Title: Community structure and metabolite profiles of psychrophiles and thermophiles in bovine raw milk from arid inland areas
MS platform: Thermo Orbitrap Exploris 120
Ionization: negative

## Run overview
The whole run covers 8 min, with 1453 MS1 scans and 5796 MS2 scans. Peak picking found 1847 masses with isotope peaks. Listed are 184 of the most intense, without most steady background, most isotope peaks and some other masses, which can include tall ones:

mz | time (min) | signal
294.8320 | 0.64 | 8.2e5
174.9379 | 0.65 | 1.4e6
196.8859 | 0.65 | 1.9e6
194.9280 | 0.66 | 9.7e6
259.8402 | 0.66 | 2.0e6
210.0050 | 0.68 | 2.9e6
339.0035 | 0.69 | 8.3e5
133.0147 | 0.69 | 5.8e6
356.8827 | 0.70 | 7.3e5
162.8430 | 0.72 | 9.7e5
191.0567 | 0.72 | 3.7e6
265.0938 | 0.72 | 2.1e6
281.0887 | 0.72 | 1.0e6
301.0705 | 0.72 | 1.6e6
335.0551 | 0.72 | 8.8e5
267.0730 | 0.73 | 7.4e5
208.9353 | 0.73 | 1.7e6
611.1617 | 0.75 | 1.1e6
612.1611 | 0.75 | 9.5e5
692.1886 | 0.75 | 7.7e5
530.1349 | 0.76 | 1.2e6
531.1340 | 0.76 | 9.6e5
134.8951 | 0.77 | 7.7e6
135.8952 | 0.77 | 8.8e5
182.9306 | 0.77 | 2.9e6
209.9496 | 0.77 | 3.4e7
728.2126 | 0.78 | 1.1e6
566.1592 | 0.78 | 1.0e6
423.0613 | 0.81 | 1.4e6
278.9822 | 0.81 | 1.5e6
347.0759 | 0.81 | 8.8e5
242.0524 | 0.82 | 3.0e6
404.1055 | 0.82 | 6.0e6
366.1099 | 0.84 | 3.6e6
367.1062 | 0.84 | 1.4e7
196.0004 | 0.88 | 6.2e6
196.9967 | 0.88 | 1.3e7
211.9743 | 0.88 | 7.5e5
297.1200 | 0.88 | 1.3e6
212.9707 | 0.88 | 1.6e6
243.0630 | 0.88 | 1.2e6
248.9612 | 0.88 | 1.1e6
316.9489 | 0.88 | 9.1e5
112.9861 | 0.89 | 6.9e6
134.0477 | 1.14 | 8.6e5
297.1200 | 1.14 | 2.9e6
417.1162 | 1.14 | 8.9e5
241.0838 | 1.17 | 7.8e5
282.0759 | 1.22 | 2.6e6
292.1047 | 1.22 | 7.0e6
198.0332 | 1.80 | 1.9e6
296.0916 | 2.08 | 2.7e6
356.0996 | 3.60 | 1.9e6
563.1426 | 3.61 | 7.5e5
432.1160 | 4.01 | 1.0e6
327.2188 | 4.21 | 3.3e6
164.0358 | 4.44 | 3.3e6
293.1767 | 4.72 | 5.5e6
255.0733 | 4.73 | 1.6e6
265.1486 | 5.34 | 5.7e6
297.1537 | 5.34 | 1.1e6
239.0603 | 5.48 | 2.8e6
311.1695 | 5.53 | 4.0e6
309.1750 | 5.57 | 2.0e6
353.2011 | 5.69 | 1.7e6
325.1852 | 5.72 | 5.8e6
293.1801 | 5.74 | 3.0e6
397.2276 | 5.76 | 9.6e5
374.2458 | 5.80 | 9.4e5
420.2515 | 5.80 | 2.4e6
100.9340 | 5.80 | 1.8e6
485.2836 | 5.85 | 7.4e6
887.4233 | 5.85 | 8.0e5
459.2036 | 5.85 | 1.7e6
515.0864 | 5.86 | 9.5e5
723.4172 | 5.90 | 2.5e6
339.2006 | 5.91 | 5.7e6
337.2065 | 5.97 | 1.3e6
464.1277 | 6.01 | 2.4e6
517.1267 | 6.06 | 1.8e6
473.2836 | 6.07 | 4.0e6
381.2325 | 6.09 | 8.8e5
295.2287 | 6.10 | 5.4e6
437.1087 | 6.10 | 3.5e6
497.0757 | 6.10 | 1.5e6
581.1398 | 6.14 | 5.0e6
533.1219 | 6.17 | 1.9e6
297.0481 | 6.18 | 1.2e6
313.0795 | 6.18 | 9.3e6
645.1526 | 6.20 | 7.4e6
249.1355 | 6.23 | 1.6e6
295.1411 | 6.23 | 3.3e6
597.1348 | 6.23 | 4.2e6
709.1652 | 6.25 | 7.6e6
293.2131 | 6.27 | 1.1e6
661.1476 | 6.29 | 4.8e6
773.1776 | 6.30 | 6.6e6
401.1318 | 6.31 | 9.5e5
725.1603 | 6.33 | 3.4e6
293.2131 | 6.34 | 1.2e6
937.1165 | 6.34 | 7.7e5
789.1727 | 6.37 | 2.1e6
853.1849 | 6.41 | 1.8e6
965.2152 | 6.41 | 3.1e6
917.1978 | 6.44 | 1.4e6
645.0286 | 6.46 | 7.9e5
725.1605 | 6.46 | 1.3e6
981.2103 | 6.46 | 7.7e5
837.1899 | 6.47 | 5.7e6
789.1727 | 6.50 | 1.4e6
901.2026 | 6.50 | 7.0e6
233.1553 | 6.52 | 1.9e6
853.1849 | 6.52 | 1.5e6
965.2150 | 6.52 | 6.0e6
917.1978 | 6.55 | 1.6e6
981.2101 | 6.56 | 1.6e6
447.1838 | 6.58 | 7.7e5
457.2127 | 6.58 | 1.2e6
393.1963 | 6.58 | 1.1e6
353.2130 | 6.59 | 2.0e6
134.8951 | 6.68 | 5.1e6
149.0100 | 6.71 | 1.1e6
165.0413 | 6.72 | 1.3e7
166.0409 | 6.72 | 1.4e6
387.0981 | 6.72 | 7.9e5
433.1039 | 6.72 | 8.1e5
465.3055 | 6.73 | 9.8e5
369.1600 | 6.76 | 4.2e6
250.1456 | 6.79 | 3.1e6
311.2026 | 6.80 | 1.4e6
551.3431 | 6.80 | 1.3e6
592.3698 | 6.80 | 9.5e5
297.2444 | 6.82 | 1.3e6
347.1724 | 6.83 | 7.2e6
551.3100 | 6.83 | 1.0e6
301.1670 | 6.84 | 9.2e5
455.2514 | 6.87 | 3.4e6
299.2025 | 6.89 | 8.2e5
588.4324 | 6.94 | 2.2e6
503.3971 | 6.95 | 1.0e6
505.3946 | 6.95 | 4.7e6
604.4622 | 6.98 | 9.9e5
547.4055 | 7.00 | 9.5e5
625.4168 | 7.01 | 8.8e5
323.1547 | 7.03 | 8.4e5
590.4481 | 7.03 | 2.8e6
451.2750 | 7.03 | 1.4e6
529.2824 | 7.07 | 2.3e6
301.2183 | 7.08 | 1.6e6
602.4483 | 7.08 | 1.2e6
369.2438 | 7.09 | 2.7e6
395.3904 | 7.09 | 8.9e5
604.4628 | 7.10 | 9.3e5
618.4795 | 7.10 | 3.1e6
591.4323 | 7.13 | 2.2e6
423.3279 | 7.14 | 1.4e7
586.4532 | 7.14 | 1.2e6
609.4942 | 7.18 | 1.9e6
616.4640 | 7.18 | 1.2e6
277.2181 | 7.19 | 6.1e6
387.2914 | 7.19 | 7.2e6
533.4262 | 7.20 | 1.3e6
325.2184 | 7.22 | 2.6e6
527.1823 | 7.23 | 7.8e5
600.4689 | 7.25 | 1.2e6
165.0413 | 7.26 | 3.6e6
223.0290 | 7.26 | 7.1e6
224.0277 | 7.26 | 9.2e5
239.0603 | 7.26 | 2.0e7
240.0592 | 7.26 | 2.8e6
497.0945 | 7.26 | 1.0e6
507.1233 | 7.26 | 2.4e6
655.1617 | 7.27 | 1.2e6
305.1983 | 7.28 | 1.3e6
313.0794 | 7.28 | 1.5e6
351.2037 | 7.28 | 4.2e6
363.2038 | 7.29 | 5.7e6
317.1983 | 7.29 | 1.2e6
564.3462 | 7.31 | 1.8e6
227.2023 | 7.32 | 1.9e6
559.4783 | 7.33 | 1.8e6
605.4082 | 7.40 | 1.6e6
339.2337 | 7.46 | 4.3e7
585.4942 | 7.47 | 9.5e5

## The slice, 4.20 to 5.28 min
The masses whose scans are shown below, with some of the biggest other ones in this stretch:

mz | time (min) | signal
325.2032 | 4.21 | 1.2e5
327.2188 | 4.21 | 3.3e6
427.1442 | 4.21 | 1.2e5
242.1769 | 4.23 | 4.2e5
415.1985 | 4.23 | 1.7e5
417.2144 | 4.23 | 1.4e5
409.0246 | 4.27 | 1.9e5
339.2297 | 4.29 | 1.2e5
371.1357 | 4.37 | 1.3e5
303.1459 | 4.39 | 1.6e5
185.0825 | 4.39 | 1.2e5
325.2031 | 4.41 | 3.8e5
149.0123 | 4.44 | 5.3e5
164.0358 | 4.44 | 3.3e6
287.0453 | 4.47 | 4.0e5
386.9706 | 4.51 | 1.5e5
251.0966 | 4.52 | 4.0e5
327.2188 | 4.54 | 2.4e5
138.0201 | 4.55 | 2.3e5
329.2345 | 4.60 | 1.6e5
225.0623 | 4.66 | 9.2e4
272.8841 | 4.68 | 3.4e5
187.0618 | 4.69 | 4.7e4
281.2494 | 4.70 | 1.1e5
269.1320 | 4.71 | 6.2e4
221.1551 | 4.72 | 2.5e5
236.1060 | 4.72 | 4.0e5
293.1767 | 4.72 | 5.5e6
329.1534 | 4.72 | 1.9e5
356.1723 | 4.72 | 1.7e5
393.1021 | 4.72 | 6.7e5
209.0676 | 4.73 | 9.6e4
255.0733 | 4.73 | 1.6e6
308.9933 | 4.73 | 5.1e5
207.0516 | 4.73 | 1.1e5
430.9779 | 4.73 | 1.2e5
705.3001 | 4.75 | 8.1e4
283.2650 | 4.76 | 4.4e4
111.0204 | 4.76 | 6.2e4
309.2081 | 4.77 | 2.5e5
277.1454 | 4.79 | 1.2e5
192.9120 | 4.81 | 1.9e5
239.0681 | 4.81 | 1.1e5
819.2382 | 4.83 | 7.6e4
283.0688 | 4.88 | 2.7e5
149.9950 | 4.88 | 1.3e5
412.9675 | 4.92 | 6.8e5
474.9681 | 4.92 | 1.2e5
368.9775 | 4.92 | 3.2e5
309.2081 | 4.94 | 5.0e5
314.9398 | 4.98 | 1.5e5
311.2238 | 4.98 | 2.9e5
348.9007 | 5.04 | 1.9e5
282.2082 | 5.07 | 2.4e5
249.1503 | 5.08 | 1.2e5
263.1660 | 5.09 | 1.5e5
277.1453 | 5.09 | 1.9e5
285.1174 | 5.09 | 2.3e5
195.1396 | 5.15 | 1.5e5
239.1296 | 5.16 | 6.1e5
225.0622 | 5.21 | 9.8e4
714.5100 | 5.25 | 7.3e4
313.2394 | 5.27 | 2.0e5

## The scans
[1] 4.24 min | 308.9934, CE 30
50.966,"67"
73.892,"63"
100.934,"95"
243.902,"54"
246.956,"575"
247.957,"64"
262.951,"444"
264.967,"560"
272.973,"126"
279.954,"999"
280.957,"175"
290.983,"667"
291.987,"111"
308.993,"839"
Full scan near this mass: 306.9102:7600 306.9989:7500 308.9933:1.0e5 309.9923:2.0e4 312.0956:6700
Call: Likely inorganic or metal-containing ion. (p = 0.80)

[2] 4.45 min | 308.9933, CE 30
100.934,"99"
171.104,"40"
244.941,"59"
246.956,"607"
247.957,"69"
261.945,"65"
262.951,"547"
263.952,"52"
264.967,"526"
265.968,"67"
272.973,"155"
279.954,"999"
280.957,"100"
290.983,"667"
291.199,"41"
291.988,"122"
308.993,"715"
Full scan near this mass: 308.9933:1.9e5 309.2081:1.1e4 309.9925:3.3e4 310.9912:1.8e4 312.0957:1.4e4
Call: Likely inorganic or metal-containing ion. (p = 0.80)

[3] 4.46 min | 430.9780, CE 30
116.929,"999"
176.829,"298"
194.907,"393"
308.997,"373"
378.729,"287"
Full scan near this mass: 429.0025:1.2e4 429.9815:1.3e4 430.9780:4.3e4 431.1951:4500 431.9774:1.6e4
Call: Likely inorganic or metal-containing ion. (p = 0.65)

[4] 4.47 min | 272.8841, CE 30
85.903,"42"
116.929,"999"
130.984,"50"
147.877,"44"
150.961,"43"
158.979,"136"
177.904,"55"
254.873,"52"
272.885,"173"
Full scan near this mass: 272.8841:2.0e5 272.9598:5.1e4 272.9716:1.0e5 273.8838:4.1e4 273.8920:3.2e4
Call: Likely inorganic or metal-containing ion. (p = 0.80)

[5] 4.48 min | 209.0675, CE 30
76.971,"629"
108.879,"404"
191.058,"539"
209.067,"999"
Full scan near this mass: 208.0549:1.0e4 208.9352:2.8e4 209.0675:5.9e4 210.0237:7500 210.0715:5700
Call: Tentative composition C7H13O7-.

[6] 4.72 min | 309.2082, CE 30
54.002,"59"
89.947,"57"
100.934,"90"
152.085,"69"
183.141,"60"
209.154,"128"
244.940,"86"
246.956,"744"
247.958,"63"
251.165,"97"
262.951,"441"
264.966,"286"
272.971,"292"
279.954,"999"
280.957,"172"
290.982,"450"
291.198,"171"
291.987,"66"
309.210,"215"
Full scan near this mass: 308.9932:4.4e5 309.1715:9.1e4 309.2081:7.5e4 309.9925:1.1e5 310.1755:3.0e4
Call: The ion is C18H29O4-. This scan alone may not settle the call. Much of the strong signal is not assigned to this ion. The spectrum may be mixed.

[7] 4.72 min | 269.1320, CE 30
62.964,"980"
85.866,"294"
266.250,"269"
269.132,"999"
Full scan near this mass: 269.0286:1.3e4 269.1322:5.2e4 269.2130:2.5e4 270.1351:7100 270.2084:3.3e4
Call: C14H22O3P-; most likely C14H23O3P as [M-H]-. No structure assigned. (p = 0.73)

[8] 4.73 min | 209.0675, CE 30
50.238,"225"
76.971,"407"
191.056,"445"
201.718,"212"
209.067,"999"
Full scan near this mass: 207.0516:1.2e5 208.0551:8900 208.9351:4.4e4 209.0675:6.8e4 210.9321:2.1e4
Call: Tentative composition C7H13O7-. This scan alone may not settle the call.

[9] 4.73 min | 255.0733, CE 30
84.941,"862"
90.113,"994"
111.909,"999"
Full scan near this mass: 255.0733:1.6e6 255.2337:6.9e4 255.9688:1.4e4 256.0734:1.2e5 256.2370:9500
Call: Tentative composition C8H15O9-. This ion alone may not settle the call.

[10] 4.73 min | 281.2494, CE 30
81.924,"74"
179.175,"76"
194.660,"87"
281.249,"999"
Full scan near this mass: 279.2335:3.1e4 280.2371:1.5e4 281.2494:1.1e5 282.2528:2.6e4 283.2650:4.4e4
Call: Tentative composition C18H33O2-. This scan alone may not settle the call.

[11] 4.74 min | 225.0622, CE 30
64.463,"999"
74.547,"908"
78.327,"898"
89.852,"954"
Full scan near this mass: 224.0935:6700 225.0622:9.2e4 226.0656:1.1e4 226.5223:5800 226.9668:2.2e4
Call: The ion is C7H13O8-. This scan alone may not settle the call. Much of the strong signal is not assigned to this ion.

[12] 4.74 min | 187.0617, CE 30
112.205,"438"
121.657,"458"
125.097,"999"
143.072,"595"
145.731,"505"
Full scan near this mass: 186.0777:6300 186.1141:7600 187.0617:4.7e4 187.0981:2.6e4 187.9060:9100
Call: C8H11O5-; most likely C8H12O5 as [M-H]-. No structure assigned. Much of the strong signal is not assigned to this ion.

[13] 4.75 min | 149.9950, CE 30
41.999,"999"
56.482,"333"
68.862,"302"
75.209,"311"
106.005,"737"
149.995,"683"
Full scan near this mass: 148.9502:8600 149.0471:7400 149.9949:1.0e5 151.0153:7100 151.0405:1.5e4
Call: C5N3O3-; most likely C5HN3O3 as [M-H]-. No structure assigned.

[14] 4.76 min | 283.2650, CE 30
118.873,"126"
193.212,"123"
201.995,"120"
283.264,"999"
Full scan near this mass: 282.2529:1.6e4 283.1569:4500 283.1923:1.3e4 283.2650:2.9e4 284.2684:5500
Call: The ion is C18H35O2-.

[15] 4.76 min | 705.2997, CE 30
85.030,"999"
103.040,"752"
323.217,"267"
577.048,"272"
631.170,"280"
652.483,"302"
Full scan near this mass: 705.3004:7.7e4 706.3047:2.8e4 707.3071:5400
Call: Tentative composition C32H49O17-. (p = 0.51).
Annotated peaks: 103.040 C4H7O3-; 85.030 C4H5O2-

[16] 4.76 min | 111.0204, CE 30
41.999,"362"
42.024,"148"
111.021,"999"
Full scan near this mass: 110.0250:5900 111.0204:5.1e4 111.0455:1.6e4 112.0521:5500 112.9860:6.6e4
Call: The ion is C4H3N2O2-. This scan alone may not settle the call. (p = 0.90).
Annotated peaks: 111.021 precursor; 41.999 CNO- (C3H3NO lost)

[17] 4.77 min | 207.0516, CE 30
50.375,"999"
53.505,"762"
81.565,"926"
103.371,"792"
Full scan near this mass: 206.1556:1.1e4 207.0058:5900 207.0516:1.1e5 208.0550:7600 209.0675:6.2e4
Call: The ion is C7H11O7-. This scan alone may not settle the call. Much of the strong signal is not assigned to this ion.

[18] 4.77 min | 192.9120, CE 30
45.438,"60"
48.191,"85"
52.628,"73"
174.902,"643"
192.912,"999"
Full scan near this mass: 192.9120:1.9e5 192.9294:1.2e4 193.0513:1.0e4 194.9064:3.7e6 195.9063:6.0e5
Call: Likely inorganic or metal-containing ion. This scan alone may not settle the call. (p = 0.78)

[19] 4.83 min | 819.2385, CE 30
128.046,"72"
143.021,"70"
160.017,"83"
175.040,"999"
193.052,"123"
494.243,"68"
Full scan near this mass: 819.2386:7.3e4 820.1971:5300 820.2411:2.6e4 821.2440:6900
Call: C38H43O20-; most likely C38H44O20 as [M-H]-. No structure assigned. (p = 0.97).
Structure candidates for C38H44O20 [M-H]-, most likely first: 0.21 COc1cc(C=CC(=O)OCC2OC(COC(C)=O)(OC3OC(COC(C)=O)C(O)C(O)C3O)C(OC(=O)C=Cc3ccc(O)c(OC)c3)C2OC(C)=O)ccc1O; 0.07 Smiglaside C (Not validated), COc1cc(C=CC(=O)OCC2OC(CO)(OC3OC(COC(C)=O)C(OC(C)=O)C(O)C3OC(C)=O)C(OC(=O)C=Cc3ccc(O)c(OC)c3)C2O)ccc1O; 0.05 COc1cc(C=CC(=O)OCC2OC(COC(C)=O)(OC3OC(COC(C)=O)C(O)C(O)C3OC(C)=O)C(OC(=O)C=Cc3ccc(O)c(OC)c3)C2O)ccc1O; 0.67 none of these
Annotated peaks: 193.052 C10H9O4-; 175.040 C10H7O3-

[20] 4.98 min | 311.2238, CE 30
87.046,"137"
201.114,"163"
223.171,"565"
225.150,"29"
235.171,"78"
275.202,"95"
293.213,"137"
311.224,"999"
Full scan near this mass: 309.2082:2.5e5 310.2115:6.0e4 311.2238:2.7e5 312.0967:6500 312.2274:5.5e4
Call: The ion is C18H31O4-. (p = 1.00). Likely class: Fatty Acyls.
Annotated peaks: 311.224 precursor; 293.213 C18H29O3- (H2O lost); 275.202 C18H27O2- (2 H2O lost); 235.171 C15H23O2- (C3H8O2 lost); 225.150 C13H21O3- (C5H10O lost); 223.171 C14H23O2- (C4H8O2 lost); 201.114 C10H17O4-; 87.046 C4H7O2-

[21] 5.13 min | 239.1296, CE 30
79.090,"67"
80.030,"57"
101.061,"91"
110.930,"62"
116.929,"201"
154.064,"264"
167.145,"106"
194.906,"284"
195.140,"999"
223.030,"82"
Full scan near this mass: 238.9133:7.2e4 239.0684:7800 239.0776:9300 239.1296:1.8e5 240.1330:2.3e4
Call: C13H19O4-; most likely C13H20O4 as [M-H]-. No structure assigned. (p = 0.93).
Structure candidates for C13H20O4 [M-H]-, most likely first: 0.07 CC(C)CC(=O)C1=C(O)C(CC(C)C)OC1=O; 0.07 CC(C)(C)C(=O)C1(O)OC(=O)C=C1C(C)(C)C (in silico); 0.86 none of these
Annotated peaks: 195.140 C12H19O2- (CO2 lost); 167.145 C11H19O- (C2O3 lost); 154.064 C8H10O3-•; 101.061 C5H9O2-

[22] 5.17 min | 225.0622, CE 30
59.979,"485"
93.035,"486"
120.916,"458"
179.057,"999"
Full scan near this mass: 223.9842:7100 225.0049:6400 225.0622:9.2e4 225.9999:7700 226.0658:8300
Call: The ion is C7H13O8-. (p = 0.97).
Annotated peaks: 179.057 C6H11O6- (CH2O2 lost); 93.035 C6H5O-

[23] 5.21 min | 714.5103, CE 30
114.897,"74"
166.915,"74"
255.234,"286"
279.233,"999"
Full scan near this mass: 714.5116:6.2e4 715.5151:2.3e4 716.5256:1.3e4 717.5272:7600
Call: Likely the lipid PE 34:2 (C39H74NO8P, [M-H]-). (p = 0.87).
Annotated peaks: 279.233 C18H31O2-; 255.234 C16H31O2-

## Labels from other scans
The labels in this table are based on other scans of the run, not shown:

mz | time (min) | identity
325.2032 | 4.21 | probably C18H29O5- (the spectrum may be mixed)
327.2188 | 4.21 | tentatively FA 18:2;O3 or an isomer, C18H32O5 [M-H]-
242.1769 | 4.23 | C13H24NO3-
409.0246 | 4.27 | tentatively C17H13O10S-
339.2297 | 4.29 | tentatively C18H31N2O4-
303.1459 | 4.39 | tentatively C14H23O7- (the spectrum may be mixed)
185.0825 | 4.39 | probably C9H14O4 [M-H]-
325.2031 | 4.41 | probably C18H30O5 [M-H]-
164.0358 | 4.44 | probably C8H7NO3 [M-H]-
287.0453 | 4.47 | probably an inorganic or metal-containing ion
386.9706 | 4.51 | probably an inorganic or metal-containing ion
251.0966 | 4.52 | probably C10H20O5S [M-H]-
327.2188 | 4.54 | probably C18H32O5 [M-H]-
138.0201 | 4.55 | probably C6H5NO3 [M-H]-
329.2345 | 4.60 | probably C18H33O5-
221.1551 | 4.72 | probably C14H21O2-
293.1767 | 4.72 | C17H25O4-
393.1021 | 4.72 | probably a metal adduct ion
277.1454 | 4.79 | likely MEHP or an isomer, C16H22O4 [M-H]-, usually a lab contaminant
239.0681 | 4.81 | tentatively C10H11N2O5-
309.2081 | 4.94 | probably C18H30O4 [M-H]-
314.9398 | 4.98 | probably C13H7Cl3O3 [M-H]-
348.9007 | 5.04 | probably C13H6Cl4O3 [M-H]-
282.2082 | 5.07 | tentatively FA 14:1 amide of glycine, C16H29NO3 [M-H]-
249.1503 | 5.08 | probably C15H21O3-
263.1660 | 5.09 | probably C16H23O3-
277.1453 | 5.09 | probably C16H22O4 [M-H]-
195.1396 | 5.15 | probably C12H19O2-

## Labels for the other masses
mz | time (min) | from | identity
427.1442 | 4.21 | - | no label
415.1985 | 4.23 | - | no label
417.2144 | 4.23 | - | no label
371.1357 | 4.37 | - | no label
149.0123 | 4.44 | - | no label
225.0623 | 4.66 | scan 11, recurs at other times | probably C7H13O8- (the spectrum may be mixed) (perhaps background, or a peak's tail)
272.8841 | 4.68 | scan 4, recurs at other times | probably an inorganic or metal-containing ion (perhaps background, or a peak's tail)
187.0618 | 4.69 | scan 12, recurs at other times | probably C8H12O5 [M-H]- (the spectrum may be mixed) (perhaps background, or a peak's tail)
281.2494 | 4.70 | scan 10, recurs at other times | tentatively C18H33O2- (perhaps background, or a peak's tail)
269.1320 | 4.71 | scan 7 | probably C14H23O3P [M-H]-
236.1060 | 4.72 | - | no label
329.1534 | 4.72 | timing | probably [M+Cl]- of the molecule that gives 293.1767 (C17H26O4)
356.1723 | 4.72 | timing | probably [M+NO3]- of the molecule that gives 293.1767 (C17H26O4)
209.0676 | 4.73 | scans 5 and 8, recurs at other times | tentatively C7H13O7- (perhaps background, or a peak's tail)
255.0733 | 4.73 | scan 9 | tentatively C8H15O9-
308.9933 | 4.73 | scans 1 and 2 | probably an inorganic or metal-containing ion
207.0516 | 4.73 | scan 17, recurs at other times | probably C7H11O7- (the spectrum may be mixed) (perhaps background, or a peak's tail)
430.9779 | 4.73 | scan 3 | probably an inorganic or metal-containing ion
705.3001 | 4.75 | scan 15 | tentatively C32H49O17-
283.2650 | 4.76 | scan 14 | probably C18H35O2-
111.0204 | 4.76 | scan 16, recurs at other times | probably C4H3N2O2- (perhaps background, or a peak's tail)
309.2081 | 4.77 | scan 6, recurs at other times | probably C18H29O4- (the spectrum may be mixed) (perhaps background, or a peak's tail)
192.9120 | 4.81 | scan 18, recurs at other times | probably an inorganic or metal-containing ion (perhaps background, or a peak's tail)
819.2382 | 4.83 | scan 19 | probably C38H44O20 [M-H]-
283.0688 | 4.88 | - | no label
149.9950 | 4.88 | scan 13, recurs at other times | probably C5HN3O3 [M-H]- (perhaps background, or a peak's tail)
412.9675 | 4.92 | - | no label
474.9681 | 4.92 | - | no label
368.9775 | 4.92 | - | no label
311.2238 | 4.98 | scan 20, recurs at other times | C18H31O4- (perhaps background, or a peak's tail)
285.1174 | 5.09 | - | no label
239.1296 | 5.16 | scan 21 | probably C13H20O4 [M-H]-
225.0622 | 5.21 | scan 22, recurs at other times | C7H13O8- (perhaps background, or a peak's tail)
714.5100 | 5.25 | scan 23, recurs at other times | likely PE 34:2, C39H74NO8P [M-H]- (perhaps background, or a peak's tail)
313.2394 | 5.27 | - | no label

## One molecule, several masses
- At 4.72 min, 3 masses probably come from one molecule, C17H26O4: 293.1767 [M-H]-, 329.1534 [M+Cl]- and 356.1723 [M+NO3]-.